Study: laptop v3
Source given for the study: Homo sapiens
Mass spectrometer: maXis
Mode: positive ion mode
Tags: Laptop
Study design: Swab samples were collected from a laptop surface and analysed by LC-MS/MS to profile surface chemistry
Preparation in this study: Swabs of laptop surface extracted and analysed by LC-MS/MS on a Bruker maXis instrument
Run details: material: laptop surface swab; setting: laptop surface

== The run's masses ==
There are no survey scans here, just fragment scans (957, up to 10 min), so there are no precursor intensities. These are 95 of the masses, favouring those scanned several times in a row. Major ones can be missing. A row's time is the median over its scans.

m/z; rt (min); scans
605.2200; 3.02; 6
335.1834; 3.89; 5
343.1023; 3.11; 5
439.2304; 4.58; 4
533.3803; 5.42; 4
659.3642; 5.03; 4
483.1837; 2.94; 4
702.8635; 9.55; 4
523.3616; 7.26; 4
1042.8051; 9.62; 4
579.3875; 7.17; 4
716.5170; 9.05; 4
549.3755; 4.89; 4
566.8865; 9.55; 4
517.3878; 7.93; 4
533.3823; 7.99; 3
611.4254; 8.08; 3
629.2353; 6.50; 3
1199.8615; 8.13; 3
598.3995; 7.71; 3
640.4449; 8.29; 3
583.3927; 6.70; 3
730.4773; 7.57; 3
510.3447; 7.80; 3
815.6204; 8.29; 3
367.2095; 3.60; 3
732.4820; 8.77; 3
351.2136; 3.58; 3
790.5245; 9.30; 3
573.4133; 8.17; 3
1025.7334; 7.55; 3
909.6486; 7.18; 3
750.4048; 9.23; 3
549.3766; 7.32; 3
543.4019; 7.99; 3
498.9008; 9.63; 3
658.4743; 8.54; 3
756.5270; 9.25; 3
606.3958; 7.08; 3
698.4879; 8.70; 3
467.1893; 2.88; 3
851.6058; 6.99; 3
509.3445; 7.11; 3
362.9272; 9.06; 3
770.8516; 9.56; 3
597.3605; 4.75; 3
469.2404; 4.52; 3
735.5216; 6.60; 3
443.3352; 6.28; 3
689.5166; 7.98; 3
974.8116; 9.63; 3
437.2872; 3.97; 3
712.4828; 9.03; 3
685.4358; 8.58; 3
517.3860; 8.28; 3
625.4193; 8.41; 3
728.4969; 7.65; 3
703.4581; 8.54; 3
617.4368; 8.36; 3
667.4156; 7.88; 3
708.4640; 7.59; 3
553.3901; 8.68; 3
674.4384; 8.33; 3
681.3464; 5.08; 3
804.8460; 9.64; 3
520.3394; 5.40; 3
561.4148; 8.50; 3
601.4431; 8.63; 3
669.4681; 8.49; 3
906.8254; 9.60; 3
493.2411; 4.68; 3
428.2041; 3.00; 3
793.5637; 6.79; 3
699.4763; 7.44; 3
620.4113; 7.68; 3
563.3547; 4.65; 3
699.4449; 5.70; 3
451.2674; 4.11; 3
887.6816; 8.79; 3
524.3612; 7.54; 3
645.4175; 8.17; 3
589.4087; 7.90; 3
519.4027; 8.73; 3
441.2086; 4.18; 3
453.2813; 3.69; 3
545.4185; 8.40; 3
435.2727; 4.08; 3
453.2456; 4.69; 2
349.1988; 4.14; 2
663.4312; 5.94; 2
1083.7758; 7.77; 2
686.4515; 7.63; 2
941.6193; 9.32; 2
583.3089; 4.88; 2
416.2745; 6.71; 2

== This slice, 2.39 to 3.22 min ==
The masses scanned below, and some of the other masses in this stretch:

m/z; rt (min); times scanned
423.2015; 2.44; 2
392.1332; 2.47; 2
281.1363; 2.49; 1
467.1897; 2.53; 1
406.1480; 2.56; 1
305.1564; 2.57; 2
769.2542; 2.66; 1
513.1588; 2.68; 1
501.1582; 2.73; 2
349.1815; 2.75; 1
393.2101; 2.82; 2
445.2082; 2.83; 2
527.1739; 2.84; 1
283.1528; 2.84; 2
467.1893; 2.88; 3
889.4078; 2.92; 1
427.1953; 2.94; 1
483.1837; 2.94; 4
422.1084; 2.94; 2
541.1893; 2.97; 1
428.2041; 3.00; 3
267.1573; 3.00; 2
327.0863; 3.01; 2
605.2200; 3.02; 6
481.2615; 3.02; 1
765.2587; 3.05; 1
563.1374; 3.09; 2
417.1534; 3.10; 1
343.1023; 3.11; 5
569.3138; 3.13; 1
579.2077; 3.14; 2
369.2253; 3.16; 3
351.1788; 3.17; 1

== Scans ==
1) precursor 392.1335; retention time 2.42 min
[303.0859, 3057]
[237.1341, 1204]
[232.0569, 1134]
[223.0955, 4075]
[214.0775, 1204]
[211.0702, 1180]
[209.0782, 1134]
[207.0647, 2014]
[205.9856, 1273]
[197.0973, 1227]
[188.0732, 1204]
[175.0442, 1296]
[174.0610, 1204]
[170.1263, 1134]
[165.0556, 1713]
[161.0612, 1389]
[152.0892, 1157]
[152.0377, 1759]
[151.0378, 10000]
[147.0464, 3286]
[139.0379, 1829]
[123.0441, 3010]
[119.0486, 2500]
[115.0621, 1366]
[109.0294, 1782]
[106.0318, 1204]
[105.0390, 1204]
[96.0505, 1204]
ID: Ion formula probably C19H22NO8+.

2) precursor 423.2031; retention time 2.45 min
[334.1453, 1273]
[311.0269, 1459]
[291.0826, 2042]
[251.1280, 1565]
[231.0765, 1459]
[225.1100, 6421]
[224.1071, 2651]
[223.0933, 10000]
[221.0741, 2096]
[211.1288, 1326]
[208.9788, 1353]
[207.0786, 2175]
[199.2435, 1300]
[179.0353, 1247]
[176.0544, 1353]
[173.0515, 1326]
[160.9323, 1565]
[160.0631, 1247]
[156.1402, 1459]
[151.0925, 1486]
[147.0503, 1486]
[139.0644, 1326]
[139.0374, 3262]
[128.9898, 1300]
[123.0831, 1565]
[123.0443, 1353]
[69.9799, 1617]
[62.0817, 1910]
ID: Ion formula probably C22H31O8+. This spectrum alone may not be enough to confirm it. Much of the strong signal is not assigned to this ion.

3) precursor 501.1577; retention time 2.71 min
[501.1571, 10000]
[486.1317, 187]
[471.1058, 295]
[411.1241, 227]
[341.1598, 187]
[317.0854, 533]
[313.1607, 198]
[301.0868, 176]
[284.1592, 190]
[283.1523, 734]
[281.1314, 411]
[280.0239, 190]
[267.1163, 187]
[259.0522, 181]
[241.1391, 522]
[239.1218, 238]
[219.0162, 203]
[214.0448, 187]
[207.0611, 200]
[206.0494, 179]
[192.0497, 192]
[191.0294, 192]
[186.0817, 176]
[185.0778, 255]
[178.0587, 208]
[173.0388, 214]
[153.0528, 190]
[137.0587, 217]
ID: Ion formula probably C20H30NaO13+. A better scan would help confirm this.

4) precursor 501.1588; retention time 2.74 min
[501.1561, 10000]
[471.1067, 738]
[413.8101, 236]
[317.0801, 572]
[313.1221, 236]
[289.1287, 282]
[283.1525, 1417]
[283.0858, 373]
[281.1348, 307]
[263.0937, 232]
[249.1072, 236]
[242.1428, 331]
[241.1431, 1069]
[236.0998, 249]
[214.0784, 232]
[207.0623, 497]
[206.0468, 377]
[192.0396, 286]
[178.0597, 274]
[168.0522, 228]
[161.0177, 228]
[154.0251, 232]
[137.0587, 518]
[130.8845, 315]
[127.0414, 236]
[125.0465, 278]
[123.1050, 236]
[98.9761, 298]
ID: Ion formula probably C20H30NaO13+. A better scan would help confirm this.

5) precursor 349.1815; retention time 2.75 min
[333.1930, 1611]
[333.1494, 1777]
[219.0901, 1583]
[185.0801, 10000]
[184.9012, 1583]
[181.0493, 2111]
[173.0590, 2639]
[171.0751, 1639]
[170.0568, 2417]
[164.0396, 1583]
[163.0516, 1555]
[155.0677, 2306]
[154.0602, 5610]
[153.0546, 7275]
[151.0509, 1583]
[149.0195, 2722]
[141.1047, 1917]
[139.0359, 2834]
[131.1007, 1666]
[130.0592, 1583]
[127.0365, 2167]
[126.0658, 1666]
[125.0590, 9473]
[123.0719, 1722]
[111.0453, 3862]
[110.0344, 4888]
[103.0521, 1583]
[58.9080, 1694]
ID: Fragments with one fitting formula: 154.0602 C6H8N3O2+, 126.0658 C5H8N3O+, 110.0344 C4H4N3O+. Formula: undetermined. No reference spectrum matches.

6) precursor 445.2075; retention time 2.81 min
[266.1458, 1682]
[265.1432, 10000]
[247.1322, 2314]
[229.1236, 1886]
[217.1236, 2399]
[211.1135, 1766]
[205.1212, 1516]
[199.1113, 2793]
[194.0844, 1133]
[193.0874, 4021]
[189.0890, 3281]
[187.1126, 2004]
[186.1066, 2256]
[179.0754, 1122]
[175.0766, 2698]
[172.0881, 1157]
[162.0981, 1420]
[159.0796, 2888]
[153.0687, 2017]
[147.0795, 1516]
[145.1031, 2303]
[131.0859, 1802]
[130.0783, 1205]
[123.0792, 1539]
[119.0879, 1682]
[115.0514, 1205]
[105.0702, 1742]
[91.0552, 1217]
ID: [M+H]+ of C21H32O10; probably dihydrophaseic acid 4-O-glucoside, CC(C=CC1(O)C2(C)COC1(C)CC(OC1OC(CO)C(O)C(O)C1O)C2)=CC(=O)O or a near isomer.

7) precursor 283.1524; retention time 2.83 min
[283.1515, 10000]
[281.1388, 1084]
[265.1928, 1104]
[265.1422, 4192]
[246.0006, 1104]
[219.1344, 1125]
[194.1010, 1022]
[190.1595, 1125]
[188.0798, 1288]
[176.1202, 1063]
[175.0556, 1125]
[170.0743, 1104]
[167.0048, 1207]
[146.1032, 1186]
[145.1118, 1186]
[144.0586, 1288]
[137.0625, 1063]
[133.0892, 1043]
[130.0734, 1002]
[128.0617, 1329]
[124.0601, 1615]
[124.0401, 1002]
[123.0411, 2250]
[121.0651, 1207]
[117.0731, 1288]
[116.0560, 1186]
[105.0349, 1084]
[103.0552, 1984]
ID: Neutral losses: H2O to 265.1422. Fragments with one fitting formula: 121.0651 C8H9O+, 103.0552 C8H7+. Formula: undetermined. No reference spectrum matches.

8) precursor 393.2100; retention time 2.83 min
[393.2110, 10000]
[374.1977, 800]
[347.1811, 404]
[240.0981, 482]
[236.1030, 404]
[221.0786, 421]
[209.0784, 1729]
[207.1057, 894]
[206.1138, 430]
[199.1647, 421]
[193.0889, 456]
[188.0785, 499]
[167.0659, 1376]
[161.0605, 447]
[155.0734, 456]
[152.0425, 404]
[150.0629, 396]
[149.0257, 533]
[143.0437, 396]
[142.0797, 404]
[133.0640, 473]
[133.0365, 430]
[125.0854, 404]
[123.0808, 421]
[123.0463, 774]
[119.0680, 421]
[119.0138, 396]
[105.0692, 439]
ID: Fragments with one fitting formula: 123.0808 C8H11O+, 105.0692 C8H9+. Formula: undetermined. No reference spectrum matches.

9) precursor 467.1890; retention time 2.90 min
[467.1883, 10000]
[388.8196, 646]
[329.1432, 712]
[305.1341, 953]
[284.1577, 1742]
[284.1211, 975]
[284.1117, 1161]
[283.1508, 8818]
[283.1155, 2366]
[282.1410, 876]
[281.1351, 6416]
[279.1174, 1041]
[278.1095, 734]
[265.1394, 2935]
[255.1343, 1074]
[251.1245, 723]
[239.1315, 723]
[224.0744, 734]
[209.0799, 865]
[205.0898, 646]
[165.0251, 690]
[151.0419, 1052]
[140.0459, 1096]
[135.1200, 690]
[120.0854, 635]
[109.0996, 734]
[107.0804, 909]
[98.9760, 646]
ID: Elutes with scan 6, and the two masses fit one molecule, C21H32O10, as [M+H]+ there and [M+Na]+ here. [M+Na]+ of C21H32O10; probably dihydrophaseic acid 4-O-glucoside, CC(C=CC1(O)C2(C)COC1(C)CC(OC1OC(CO)C(O)C(O)C1O)C2)=CC(=O)O or a near isomer. Another ion of the same compound would help confirm this. Estimated probability 0.73.
Peaks:
  140.0459 C7H8O3+•
  209.0799 C11H13O4+
  251.1245 C12H20NaO4+
  255.1343 C15H20NaO2+
  265.1394 C13H22NaO4+
  281.1351 C13H22NaO5+
  283.1155 C12H20NaO6+
  283.1508 C13H24NaO5+
  305.1341 C15H22NaO5+
  329.1432 C12H25O10+
  467.1883 C21H32NaO10+ precursor

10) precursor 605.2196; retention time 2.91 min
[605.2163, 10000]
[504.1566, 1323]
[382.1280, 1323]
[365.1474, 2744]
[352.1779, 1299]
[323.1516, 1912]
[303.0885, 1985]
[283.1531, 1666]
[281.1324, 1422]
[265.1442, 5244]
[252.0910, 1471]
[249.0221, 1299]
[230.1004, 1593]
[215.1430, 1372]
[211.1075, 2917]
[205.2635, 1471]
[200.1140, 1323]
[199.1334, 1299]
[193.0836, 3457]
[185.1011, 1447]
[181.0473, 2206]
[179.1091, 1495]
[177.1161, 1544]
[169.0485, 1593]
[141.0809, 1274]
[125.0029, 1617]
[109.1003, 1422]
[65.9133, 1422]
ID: Ion formula probably C28H38NaO13+. A better scan would help confirm this.

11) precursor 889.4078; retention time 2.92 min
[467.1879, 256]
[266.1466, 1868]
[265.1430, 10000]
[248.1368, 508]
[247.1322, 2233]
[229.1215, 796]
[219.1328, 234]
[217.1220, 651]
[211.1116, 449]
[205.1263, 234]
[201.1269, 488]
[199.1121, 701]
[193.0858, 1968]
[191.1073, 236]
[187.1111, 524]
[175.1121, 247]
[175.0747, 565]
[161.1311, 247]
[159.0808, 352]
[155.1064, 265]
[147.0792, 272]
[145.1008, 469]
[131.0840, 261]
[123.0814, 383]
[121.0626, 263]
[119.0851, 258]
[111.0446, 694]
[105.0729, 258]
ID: [2M+H]+ of C21H32O10; probably dihydrophaseic acid 4-O-glucoside, CC(C=CC1(O)C2(C)COC1(C)CC(OC1OC(CO)C(O)C(O)C1O)C2)=CC(=O)O or a near isomer. Another ion of the same compound would help confirm this. Estimated probability 0.75.
Peaks:
  111.0446 C6H7O2+
  145.1008 C11H13+
  175.0747 C11H11O2+
  187.1111 C13H15O+
  193.0858 C11H13O3+
  199.1121 C14H15O+
  201.1269 C14H17O+
  211.1116 C15H15O+
  217.1220 C14H17O2+
  229.1215 C15H17O2+
  247.1322 C15H19O3+
  265.1430 C15H21O4+

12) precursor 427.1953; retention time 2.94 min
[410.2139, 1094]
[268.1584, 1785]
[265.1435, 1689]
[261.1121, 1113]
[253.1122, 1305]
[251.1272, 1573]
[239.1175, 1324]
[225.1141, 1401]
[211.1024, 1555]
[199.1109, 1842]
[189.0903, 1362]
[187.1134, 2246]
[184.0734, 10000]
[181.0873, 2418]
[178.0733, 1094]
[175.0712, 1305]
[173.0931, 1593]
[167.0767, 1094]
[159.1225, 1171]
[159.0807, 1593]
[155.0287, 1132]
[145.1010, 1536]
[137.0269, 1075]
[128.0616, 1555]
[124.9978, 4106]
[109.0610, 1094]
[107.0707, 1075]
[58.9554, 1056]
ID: Neutral losses: C6H10O5 to 265.1435. Fragments with one fitting formula: 145.1010 C11H13+, 107.0707 C4H11O3+. Formula: undetermined. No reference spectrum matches.

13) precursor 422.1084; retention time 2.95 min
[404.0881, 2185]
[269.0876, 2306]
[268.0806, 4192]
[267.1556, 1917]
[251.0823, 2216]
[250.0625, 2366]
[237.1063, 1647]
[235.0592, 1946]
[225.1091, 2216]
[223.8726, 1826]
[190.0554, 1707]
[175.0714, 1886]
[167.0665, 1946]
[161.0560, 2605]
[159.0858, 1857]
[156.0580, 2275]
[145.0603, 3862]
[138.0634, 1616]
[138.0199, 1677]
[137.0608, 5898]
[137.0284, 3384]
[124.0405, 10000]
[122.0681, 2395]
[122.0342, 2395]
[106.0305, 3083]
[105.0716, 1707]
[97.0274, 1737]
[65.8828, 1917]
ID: Fragments with one fitting formula: 145.0603 C5H9N2O3+, 122.0342 C5H4N3O+. Formula: undetermined. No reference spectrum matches.

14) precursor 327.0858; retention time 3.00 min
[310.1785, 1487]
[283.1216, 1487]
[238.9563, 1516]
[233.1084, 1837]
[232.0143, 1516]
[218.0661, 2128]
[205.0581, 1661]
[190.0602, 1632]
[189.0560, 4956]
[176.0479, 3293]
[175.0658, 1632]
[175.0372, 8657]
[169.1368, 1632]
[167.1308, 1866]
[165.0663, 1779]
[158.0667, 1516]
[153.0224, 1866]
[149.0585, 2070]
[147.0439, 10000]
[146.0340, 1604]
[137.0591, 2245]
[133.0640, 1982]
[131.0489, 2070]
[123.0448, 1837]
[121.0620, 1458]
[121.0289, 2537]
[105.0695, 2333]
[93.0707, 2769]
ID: The ion is C18H15O6+. A better scan would help confirm this. Much of the strong signal is not assigned to this ion.

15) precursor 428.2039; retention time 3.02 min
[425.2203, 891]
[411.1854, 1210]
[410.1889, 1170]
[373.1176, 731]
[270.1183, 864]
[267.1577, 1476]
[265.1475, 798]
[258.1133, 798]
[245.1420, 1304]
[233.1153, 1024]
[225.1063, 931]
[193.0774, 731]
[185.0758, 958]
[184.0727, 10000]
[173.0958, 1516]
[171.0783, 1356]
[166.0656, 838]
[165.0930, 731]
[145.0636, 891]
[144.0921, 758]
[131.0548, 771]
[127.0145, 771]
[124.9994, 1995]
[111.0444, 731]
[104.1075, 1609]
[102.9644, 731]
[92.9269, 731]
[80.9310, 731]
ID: Tentatively the lipid LPC 9:1;O2 (C17H34NO9P, [M+H]+). Estimated probability 0.58.
Peaks:
  104.1075 C5H14NO+
  111.0444 C6H7O2+
  124.9994 C2H6O4P+
  127.0145 C2H8O4P+
  166.0656 C12H8N+
  171.0783 C5H16O4P+
  173.0958 C12H13O+
  184.0727 C5H15NO4P+
  245.1420 C15H19NO2+•
  267.1577 C15H23O4+

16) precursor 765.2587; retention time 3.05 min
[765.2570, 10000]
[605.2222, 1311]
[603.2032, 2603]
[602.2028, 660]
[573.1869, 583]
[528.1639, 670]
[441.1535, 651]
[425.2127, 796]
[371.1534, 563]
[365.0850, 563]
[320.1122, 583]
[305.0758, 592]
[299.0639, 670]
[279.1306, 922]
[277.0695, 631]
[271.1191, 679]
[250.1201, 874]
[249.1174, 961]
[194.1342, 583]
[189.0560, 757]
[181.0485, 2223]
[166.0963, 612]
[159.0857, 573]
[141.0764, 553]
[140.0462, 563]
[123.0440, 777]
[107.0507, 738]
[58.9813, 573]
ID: [M+Na]+ of C34H46O18; probably Eleutheroside E, COc1cc(C2OCC3C(c4cc(OC)c(OC5OC(CO)C(O)C(O)C5O)c(OC)c4)OCC23)cc(OC)c1OC1OC(CO)C(O)C(O)C1O or a near isomer. Estimated probability 0.90. Likely class: Lignan glycosides.
Structure candidates for C34H46O18 [M+Na]+, most likely first:
  0.25 Eleutheroside E, COc1cc(C2OCC3C(c4cc(OC)c(OC5OC(CO)C(O)C(O)C5O)c(OC)c4)OCC23)cc(OC)c1OC1OC(CO)C(O)C(O)C1O
  0.75 none of these
Peaks:
  123.0440 C7H7O2+
  140.0462 C7H8O3+•
  181.0485 C9H9O4+
  250.1201 C14H18O4+•
  271.1191 C13H19O6+
  371.1534 C14H27O11+
  425.2127 C20H34NaO8+
  603.2032 C28H36NaO13+
  765.2570 C34H46NaO18+ precursor

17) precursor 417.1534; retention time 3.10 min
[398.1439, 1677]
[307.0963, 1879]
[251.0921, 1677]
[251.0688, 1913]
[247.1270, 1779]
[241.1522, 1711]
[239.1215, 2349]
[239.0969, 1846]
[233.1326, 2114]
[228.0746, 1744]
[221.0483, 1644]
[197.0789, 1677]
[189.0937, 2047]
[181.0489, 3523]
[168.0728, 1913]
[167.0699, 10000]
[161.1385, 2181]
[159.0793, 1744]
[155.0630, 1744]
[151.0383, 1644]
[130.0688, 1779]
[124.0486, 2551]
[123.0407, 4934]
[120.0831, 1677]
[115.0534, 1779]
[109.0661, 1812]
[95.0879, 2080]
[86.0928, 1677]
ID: Fragments with one fitting formula: 115.0534 C9H7+. Formula: undetermined. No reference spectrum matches.

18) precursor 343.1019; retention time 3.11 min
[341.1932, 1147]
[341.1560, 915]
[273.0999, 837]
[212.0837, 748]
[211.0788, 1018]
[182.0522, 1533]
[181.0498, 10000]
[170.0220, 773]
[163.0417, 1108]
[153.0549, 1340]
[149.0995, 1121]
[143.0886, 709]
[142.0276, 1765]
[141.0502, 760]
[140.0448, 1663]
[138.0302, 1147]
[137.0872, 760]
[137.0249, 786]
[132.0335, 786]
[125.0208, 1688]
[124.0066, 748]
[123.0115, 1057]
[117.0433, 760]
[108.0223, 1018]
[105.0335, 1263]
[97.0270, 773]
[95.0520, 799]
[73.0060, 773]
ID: C15H19O9+; most likely C15H18O9 as [M+H]+. No structure assigned. Estimated probability 0.81.
Peaks:
  105.0335 C7H5O+
  138.0302 C7H6O3+•
  153.0549 C8H9O3+
  181.0498 C9H9O4+

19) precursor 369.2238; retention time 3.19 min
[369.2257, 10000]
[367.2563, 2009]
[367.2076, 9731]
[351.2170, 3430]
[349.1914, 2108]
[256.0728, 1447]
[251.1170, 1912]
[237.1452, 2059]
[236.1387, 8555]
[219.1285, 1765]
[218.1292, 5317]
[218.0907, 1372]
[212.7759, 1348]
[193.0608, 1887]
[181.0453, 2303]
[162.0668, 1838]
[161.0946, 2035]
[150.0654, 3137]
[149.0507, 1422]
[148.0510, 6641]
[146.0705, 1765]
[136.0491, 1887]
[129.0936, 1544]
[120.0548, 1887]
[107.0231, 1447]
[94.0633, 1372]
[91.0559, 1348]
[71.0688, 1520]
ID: Fragments with one fitting formula: 146.0705 C8H8N3+, 120.0548 C6H6N3+. Formula: undetermined. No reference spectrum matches.

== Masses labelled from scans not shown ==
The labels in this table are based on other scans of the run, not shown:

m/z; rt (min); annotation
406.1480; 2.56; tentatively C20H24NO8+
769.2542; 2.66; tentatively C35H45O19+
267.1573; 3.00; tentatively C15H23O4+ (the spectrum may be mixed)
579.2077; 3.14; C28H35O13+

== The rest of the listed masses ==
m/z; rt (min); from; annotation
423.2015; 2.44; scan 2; tentatively C22H31O8+ (the spectrum may be mixed)
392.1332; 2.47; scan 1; tentatively C19H22NO8+
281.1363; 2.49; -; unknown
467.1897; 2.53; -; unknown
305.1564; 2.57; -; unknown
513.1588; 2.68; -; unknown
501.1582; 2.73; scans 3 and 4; tentatively C20H30NaO13+
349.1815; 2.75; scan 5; unknown
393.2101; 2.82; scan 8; unknown
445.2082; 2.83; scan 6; likely dihydrophaseic acid 4-O-glucoside or an isomer, C21H32O10 [M+H]+
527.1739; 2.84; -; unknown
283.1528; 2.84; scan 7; unknown
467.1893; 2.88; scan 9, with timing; probably [M+Na]+ of the molecule that gives 445.2082 (likely dihydrophaseic acid 4-O-glucoside or an isomer)
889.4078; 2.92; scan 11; likely dihydrophaseic acid 4-O-glucoside or an isomer, C21H32O10 [2M+H]+
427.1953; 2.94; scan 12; unknown
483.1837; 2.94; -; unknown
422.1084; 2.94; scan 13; unknown
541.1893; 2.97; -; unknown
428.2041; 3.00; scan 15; tentatively LPC 9:1;O2, C17H34NO9P [M+H]+
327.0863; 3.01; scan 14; probably C18H15O6+ (the spectrum may be mixed)
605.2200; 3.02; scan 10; tentatively C28H38NaO13+
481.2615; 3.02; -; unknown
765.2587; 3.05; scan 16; likely Eleutheroside E or an isomer, C34H46O18 [M+Na]+
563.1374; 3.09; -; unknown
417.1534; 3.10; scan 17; unknown
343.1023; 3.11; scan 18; probably C15H18O9 [M+H]+
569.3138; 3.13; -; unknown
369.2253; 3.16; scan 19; unknown
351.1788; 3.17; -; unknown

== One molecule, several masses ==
- At 2.83 min, 2 masses probably come from one molecule, likely dihydrophaseic acid 4-O-glucoside or an isomer (C21H32O10): 445.2082 [M+H]+ and 467.1893 [M+Na]+.